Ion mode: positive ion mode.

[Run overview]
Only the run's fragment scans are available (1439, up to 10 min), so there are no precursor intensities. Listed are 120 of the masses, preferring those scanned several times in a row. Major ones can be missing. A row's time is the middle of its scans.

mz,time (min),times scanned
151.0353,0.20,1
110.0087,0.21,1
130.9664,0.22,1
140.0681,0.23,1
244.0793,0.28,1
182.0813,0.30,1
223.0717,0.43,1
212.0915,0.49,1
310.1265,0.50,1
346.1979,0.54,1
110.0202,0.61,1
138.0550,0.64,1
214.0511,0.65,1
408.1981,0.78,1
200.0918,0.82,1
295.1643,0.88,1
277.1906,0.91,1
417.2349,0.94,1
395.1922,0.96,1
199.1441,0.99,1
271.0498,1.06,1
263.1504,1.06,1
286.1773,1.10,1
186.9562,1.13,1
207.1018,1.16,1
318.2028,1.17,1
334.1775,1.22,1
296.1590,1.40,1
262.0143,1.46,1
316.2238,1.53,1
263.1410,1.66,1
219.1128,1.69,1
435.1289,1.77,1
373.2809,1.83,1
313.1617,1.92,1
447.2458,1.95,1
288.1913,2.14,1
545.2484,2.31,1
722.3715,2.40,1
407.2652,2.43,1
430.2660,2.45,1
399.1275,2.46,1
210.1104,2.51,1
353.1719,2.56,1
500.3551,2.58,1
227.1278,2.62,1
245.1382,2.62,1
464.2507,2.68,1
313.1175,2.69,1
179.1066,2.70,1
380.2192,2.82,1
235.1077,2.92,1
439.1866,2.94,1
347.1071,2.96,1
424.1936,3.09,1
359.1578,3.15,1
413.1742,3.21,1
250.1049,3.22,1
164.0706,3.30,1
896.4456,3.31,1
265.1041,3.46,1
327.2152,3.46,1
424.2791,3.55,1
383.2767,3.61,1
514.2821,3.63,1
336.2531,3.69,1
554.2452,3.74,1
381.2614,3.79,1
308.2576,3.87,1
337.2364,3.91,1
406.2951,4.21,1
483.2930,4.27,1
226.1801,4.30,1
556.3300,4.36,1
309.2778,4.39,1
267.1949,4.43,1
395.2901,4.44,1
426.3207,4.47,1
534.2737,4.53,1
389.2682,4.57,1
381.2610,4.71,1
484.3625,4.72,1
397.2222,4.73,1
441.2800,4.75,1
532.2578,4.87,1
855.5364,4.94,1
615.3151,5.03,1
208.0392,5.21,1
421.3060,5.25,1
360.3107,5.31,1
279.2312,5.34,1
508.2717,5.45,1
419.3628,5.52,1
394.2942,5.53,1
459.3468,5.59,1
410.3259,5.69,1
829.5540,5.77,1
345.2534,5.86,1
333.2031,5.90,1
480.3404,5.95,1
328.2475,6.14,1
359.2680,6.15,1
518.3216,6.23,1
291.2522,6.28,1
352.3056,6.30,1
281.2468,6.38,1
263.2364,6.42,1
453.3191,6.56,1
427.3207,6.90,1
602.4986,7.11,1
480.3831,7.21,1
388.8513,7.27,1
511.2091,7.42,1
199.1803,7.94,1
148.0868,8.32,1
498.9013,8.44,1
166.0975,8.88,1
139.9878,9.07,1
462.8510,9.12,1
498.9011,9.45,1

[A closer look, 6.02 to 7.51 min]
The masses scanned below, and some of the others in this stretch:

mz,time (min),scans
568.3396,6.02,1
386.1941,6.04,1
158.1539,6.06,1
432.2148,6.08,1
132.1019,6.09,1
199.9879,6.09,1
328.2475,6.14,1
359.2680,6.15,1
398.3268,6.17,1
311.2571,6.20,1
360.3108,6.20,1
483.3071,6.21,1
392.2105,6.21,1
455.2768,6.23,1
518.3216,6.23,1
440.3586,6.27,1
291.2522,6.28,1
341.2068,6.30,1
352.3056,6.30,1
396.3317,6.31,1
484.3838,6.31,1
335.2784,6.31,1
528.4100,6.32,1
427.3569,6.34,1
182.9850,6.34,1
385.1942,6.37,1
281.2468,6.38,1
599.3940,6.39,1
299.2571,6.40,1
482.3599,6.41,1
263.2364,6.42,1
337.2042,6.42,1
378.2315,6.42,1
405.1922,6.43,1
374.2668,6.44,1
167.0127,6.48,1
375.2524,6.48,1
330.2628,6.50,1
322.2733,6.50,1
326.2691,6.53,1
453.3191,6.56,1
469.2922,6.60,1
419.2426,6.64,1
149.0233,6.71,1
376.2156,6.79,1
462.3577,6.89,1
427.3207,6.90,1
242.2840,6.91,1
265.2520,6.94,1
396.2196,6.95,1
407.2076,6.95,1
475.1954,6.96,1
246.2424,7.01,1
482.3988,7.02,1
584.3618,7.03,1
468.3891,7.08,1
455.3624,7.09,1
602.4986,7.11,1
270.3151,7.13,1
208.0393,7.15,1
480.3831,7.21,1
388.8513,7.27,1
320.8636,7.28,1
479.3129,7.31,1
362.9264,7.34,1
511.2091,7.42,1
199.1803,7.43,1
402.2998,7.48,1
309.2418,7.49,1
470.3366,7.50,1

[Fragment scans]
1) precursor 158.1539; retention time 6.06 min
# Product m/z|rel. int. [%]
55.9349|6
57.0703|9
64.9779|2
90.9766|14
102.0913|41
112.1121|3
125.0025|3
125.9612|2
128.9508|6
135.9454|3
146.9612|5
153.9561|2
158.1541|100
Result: C9H20NO+; most likely C9H19NO as [M+H]+. No structure assigned.
Fragment ions:
- 57.0703 C4H9+
- 102.0913 C5H12NO+
- 112.1121 C7H14N+
- 158.1541 C9H20NO+ (precursor)
Candidates for C9H19NO [M+H]+, with the chance of each:
- 3-methyl-N-(2-methylpropyl)butanamide, CC(C)CNC(=O)CC(C)C, p=0.06
- N-(2-methylpropyl)pentanamide, CCCCC(=O)NCC(C)C, p=0.06
- N,N-dibutylformamide, CCCCN(C=O)CCCC, p=0.05
- something else, p=0.83

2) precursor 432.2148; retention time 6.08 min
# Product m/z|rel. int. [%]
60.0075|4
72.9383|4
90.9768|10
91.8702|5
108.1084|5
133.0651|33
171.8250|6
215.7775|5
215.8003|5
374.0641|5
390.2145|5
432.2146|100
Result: Best ion formula, uncertain: C25H31NNaO4+. This ion alone may not settle the call.

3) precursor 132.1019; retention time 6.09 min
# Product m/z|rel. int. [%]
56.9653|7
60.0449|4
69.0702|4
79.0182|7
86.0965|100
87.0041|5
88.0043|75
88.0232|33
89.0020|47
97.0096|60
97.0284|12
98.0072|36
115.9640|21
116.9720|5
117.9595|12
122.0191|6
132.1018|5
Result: Tentatively Leucine, CC(C)CC(N)C(=O)O or a related isomer (C6H13NO2, [M+H]+). Some main peaks are unassigned, so the spectrum may be mixed.

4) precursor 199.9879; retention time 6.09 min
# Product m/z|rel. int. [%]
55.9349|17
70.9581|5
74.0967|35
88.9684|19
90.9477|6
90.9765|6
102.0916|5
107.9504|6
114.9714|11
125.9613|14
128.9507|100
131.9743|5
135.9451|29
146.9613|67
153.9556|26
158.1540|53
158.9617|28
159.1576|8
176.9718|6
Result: Reads as inorganic or metal-containing ion.

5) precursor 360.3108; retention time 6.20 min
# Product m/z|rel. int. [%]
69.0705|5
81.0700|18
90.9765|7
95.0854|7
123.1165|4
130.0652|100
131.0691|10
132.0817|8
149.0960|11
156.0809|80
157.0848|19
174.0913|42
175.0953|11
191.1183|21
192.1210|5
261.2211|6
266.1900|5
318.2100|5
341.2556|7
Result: Best ion formula, uncertain: C20H42NO4+. This ion alone may not settle the call.

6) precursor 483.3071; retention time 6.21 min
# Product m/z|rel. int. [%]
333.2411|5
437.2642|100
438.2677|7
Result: C28H44NaO5+; most likely C28H44O5 as [M+Na]+. No structure assigned. Likely class: Prenol lipids. This ion alone may not settle the call.
Fragment ions:
- 437.2642 C26H38NaO4+

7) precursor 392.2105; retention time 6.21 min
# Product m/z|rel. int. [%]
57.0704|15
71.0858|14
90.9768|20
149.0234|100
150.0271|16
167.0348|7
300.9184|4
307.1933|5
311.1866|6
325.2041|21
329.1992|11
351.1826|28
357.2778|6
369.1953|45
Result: Fragments with one fitting formula: 71.0858 C5H11+, 57.0704 C4H9+.

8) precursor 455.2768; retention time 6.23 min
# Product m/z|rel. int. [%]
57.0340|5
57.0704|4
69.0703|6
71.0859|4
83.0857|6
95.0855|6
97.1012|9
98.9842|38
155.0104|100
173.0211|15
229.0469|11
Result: Tentatively the lipid LPG O-15:1 (C21H43O8P, [M+H]+).
Fragment ions:
- 57.0340 C3H5O+
- 57.0704 C4H9+
- 69.0703 C5H9+
- 71.0859 C5H11+
- 83.0857 C6H11+
- 95.0855 C7H11+
- 97.1012 C7H13+
- 98.9842 H4O4P+
- 155.0104 C3H8O5P+
- 173.0211 C3H10O6P+
- 229.0469 C6H14O7P+

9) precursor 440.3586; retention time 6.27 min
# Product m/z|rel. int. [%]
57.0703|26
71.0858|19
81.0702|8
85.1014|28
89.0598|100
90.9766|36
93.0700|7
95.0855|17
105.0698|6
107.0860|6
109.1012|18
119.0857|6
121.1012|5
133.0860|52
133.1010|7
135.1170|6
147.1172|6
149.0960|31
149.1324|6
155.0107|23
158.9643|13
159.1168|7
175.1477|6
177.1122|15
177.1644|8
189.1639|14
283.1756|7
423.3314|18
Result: C22H50NO7+; most likely C22H46O7 as [M+NH4]+. No structure assigned. Likely class: Organooxygen compounds. This scan alone may not settle the call.
Fragment ions:
- 57.0703 C4H9+
- 71.0858 C5H11+
- 81.0702 C6H9+
- 85.1014 C6H13+
- 89.0598 C4H9O2+
- 93.0700 C7H9+
- 95.0855 C7H11+
- 105.0698 C8H9+
- 107.0860 C8H11+
- 109.1012 C8H13+
- 119.0857 C9H11+
- 121.1012 C9H13+
- 133.0860 C6H13O3+
- 133.1010 C10H13+
- 135.1170 C10H15+
- 147.1172 C11H15+
- 149.0960 C10H13O+
- 149.1324 C11H17+
- 159.1168 C12H15+
- 175.1477 C13H19+
- 177.1122 C8H17O4+
- 177.1644 C13H21+
- 189.1639 C14H21+
- 283.1756 C12H27O7+
- 423.3314 C22H47O7+
Candidates for C22H46O7 [M+NH4]+, with the chance of each:
- CCCCCCCCCCOCCOCCOCCOCCOCCOCCO, p=0.37
- CC(C)CCCCCCCOCCOCCOCCOCCOCCOCCO, p=0.05
- something else, p=0.58

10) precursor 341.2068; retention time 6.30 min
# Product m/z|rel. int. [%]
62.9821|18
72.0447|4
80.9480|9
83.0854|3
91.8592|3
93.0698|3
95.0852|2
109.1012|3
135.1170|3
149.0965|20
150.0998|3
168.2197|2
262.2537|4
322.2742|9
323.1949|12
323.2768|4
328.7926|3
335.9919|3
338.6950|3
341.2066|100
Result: Best ion formula, uncertain: C17H29N2O5+. This scan alone may not settle the call.

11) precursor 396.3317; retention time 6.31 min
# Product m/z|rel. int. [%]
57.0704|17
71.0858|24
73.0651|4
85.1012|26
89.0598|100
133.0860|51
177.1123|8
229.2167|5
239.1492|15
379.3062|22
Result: Tentatively 2-[2-[2-[2-(2-decoxyethoxy)ethoxy]ethoxy]ethoxy]ethanol, CCCCCCCCCCOCCOCCOCCOCCOCCO or a related isomer (C20H42O6, [M+NH4]+). Likely class: Organooxygen compounds.
Fragment ions:
- 57.0704 C4H9+
- 71.0858 C5H11+
- 73.0651 C4H9O+
- 85.1012 C6H13+
- 89.0598 C4H9O2+
- 133.0860 C6H13O3+
- 177.1123 C8H17O4+
- 239.1492 C10H23O6+
- 379.3062 C20H43O6+

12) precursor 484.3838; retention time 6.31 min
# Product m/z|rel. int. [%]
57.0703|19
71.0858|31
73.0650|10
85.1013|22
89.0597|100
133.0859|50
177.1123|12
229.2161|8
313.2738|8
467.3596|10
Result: Tentatively CCCCCCCCCCOCCOCCOCCOCCOCCOCCOCCO or a related isomer (C24H50O8, [M+NH4]+). Likely class: Organooxygen compounds.
Fragment ions:
- 57.0703 C4H9+
- 71.0858 C5H11+
- 73.0650 C4H9O+
- 85.1013 C6H13+
- 89.0597 C4H9O2+
- 133.0859 C6H13O3+
- 177.1123 C8H17O4+
- 229.2161 C14H29O2+
- 467.3596 C24H51O8+

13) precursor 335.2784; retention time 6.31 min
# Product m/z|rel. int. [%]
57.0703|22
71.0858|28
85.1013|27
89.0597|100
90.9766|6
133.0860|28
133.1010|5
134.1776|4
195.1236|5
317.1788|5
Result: Tentatively 2-[2-[2-(2-decoxyethoxy)ethoxy]ethoxy]ethanol, CCCCCCCCCCOCCOCCOCCOCCO or a related isomer (C18H38O5, [M+H]+). Likely class: Organooxygen compounds.
Fragment ions:
- 57.0703 C4H9+
- 71.0858 C5H11+
- 85.1013 C6H13+
- 133.1010 C10H13+
- 195.1236 C8H19O5+

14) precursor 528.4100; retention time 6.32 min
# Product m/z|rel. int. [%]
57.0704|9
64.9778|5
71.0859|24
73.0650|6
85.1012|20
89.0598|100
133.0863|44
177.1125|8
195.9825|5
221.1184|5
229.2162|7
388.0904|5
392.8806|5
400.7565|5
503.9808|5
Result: Tentatively CCCCCCCCCCOCCOCCOCCOCCOCCOCCOCCOCCO or a related isomer (C26H54O9, [M+NH4]+). Likely class: Organooxygen compounds.
Fragment ions:
- 57.0704 C4H9+
- 71.0859 C5H11+
- 73.0650 C4H9O+
- 85.1012 C6H13+
- 89.0598 C4H9O2+
- 133.0863 C6H13O3+
- 177.1125 C8H17O4+
- 221.1184 C13H17O3+
- 229.2162 C14H29O2+

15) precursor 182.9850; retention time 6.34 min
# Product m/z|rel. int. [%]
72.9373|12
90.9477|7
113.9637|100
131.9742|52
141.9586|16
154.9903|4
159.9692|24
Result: Reads as inorganic or metal-containing ion.

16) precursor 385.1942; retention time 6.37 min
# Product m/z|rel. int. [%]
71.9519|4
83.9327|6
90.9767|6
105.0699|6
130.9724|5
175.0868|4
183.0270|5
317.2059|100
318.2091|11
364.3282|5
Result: Fragments with one fitting formula: 105.0699 C8H9+. Ranked ion formulas (unconfirmed): C22H29N2O2S+ 0.45.

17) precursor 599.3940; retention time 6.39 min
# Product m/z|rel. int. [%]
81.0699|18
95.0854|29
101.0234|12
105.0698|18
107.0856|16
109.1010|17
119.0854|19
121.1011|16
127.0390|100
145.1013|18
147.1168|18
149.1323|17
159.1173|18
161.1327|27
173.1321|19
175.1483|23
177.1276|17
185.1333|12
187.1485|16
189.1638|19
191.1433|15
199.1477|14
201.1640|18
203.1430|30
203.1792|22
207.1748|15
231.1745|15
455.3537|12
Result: C36H55O7+; most likely C36H54O7 as [M+H]+. No structure assigned.
Fragment ions:
- 81.0699 C6H9+
- 95.0854 C7H11+
- 101.0234 C4H5O3+
- 105.0698 C8H9+
- 107.0856 C8H11+
- 109.1010 C8H13+
- 119.0854 C9H11+
- 121.1011 C9H13+
- 127.0390 C6H7O3+
- 145.1013 C11H13+
- 147.1168 C11H15+
- 149.1323 C11H17+
- 159.1173 C12H15+
- 161.1327 C12H17+
- 173.1321 C13H17+
- 175.1483 C13H19+
- 177.1276 C12H17O+
- 185.1333 C14H17+
- 187.1485 C14H19+
- 189.1638 C14H21+
- 191.1433 C13H19O+
- 199.1477 C15H19+
- 201.1640 C15H21+
- 203.1430 C14H19O+
- 203.1792 C15H23+
- 207.1748 C14H23O+
- 231.1745 C16H23O+
- 455.3537 C30H47O3+

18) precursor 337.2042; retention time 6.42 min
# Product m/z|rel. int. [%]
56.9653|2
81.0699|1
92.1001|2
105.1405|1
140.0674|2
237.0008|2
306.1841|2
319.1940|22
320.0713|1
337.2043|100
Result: Neutral losses: H2O to 319.1940. Fragments with one fitting formula: 81.0699 C6H9+. Ranked ion formulas (unconfirmed): C19H30ClN2O+ 0.45.

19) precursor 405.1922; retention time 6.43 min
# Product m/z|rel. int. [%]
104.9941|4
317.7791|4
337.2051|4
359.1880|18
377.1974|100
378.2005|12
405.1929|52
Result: Best ion formula, uncertain: C23H25N4O3+. This scan alone may not settle the call.
Fragment ions:
- 359.1880 C22H23N4O+
- 377.1974 C22H25N4O2+
- 405.1929 C23H25N4O3+ (precursor)

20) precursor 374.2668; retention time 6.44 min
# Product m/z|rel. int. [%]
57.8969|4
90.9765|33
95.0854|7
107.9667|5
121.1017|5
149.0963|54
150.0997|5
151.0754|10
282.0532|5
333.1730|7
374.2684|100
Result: Fragments with one fitting formula: 149.0963 C10H13O+, 121.1017 C9H13+, 95.0854 C7H11+.

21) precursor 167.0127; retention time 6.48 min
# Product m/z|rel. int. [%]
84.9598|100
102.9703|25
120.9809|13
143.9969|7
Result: Reads as inorganic or metal-containing ion.

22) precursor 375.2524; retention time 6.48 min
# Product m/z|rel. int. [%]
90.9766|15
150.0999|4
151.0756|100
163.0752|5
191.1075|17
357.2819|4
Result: C23H35O4+; most likely C23H34O4 as [M+H]+. No structure assigned.
Fragment ions:
- 151.0756 C9H11O2+
- 163.0752 C10H11O2+
- 191.1075 C12H15O2+
Candidates for C23H34O4 [M+H]+, with the chance of each:
- CC(=CCCC1(C)CCc2cc(O)c(C)c(C)c2O1)CCCC(C)C(=O)O, p=0.42
- something else, p=0.58

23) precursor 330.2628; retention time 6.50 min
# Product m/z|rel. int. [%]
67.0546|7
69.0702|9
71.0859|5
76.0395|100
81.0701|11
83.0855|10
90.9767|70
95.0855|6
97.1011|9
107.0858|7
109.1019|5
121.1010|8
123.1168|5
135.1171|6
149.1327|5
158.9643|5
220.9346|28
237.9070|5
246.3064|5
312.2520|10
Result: Tentatively 3-hydroxyhexadecanoyl glycine, CCCCCCCCCCCCCC(O)CC(=O)NCC(=O)O or a related isomer (C18H35NO4, [M+H]+). Likely class: Carboxylic acids and derivatives.
Fragment ions:
- 67.0546 C5H7+
- 69.0702 C5H9+
- 71.0859 C5H11+
- 76.0395 C2H6NO2+
- 81.0701 C6H9+
- 83.0855 C6H11+
- 95.0855 C7H11+
- 97.1011 C7H13+
- 107.0858 C8H11+
- 109.1019 C8H13+
- 121.1010 C9H13+
- 123.1168 C9H15+
- 135.1171 C10H15+
- 149.1327 C11H17+
- 312.2520 C18H34NO3+

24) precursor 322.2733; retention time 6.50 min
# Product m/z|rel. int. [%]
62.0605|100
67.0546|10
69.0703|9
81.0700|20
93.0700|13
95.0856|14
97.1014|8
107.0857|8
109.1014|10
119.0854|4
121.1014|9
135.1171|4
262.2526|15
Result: Tentatively the lipid NAE 18:3 (C20H35NO2, [M+H]+).
Fragment ions:
- 62.0605 C2H8NO+
- 67.0546 C5H7+
- 69.0703 C5H9+
- 81.0700 C6H9+
- 93.0700 C7H9+
- 95.0856 C7H11+
- 97.1014 C7H13+
- 107.0857 C8H11+
- 109.1014 C8H13+
- 119.0854 C9H11+
- 121.1014 C9H13+
- 135.1171 C10H15+
- 262.2526 C18H32N+

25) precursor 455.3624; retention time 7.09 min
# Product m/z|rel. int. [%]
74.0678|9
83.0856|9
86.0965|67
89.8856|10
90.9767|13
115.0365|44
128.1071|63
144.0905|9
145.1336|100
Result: Best ion formula, uncertain: C29H47N2O2+. Likely class: Carboximidic acids and derivatives.
Fragment ions:
- 83.0856 C6H11+
- 86.0965 C5H12N+
- 128.1071 C7H14NO+
- 145.1336 C7H17N2O+

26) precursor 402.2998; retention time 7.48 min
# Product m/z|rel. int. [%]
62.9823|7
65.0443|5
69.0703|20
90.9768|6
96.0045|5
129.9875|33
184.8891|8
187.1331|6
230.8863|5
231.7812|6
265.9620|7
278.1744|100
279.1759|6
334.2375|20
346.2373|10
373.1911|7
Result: Tentatively the lipid FA 16:1 amide of phenylalanine (C25H39NO3, [M+H]+). This scan alone may not settle the call.
Fragment ions:
- 69.0703 C5H9+
- 187.1331 C10H19O3+
- 278.1744 C16H24NO3+
- 334.2375 C20H32NO3+
- 346.2373 C21H32NO3+

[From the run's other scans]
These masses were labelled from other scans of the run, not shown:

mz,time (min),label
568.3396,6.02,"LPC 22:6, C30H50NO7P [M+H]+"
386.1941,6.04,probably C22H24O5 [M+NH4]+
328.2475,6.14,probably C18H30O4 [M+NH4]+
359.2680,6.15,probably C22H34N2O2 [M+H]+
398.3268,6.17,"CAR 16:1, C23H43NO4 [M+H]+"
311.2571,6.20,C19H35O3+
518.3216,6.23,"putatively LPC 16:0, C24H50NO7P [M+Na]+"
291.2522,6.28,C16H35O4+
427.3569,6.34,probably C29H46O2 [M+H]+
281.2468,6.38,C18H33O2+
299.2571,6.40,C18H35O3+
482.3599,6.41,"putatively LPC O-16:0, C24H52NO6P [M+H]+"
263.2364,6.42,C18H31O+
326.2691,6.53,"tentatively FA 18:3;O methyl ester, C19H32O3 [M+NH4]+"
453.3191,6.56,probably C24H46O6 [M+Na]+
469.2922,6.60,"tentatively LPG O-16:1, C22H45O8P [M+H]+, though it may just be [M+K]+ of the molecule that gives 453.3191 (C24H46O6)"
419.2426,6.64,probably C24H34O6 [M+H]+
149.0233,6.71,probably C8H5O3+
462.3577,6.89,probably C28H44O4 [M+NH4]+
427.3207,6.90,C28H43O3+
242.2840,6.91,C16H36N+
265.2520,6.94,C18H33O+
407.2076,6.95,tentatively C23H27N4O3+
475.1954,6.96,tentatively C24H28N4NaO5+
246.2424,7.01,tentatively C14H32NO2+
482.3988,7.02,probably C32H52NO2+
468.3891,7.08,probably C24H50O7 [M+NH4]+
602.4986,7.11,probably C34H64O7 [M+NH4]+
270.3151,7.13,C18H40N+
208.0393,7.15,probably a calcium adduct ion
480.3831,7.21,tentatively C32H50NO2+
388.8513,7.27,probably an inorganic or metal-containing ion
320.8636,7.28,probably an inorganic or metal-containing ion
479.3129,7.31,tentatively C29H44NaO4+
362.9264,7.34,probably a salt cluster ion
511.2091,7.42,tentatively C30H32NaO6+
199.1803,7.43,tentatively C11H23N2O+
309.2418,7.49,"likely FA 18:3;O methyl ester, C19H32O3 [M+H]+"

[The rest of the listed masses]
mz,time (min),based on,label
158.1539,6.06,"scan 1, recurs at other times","probably C9H19NO [M+H]+ (perhaps background, or a peak's tail)"
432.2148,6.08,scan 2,tentatively C25H31NNaO4+
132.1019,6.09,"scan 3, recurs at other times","tentatively Leucine or an isomer, C6H13NO2 [M+H]+ (the spectrum may be mixed) (perhaps background, or a peak's tail)"
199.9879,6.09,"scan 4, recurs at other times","probably an inorganic or metal-containing ion (perhaps background, or a peak's tail)"
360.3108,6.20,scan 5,tentatively C20H42NO4+
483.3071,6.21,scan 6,probably C28H44O5 [M+Na]+
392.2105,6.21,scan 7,unlabelled
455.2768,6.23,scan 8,"tentatively LPG O-15:1, C21H43O8P [M+H]+"
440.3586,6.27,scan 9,"probably C22H46O7 [M+NH4]+, in a PEG-type series, so probably a contaminant"
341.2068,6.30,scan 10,tentatively C17H29N2O5+
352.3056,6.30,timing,"probably [M+NH4]+ of the molecule that gives 335.2784 (C18H38O5), usually a lab contaminant"
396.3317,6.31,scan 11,"tentatively 2-[2-[2-[2-(2-decoxyethoxy)ethoxy]ethoxy]ethoxy]ethanol or an isomer, C20H42O6 [M+NH4]+, usually a lab contaminant"
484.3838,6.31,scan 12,"tentatively CCCCCCCCCCOCCOCCOCCOCCOCCOCCOCCO or an isomer, C24H50O8 [M+NH4]+, usually a lab contaminant"
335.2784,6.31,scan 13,"tentatively 2-[2-[2-(2-decoxyethoxy)ethoxy]ethoxy]ethanol or an isomer, C18H38O5 [M+H]+, usually a lab contaminant"
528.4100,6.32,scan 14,"tentatively CCCCCCCCCCOCCOCCOCCOCCOCCOCCOCCOCCO or an isomer, C26H54O9 [M+NH4]+, usually a lab contaminant"
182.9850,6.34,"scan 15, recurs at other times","probably an inorganic or metal-containing ion (perhaps background, or a peak's tail)"
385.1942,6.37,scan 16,unlabelled
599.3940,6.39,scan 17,probably C36H54O7 [M+H]+
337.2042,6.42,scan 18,unlabelled
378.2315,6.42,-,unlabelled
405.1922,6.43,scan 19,tentatively C23H25N4O3+
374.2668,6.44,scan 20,unlabelled
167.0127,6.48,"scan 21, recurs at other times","probably an inorganic or metal-containing ion (perhaps background, or a peak's tail)"
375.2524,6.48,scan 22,probably C23H34O4 [M+H]+
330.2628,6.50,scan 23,"tentatively 3-hydroxyhexadecanoyl glycine or an isomer, C18H35NO4 [M+H]+"
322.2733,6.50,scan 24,"tentatively NAE 18:3, C20H35NO2 [M+H]+"
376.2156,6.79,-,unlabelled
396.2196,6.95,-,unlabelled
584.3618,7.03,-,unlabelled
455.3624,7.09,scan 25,tentatively C29H47N2O2+
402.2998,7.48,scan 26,"tentatively FA 16:1 amide of phenylalanine, C25H39NO3 [M+H]+"
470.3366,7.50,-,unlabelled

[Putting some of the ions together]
- At 6.31 min, 2 masses probably come from one molecule, tentatively 2-[2-[2-(2-decoxyethoxy)ethoxy]ethoxy]ethanol or an isomer (C18H38O5), usually a lab contaminant: 335.2784 [M+H]+ and 352.3056 [M+NH4]+.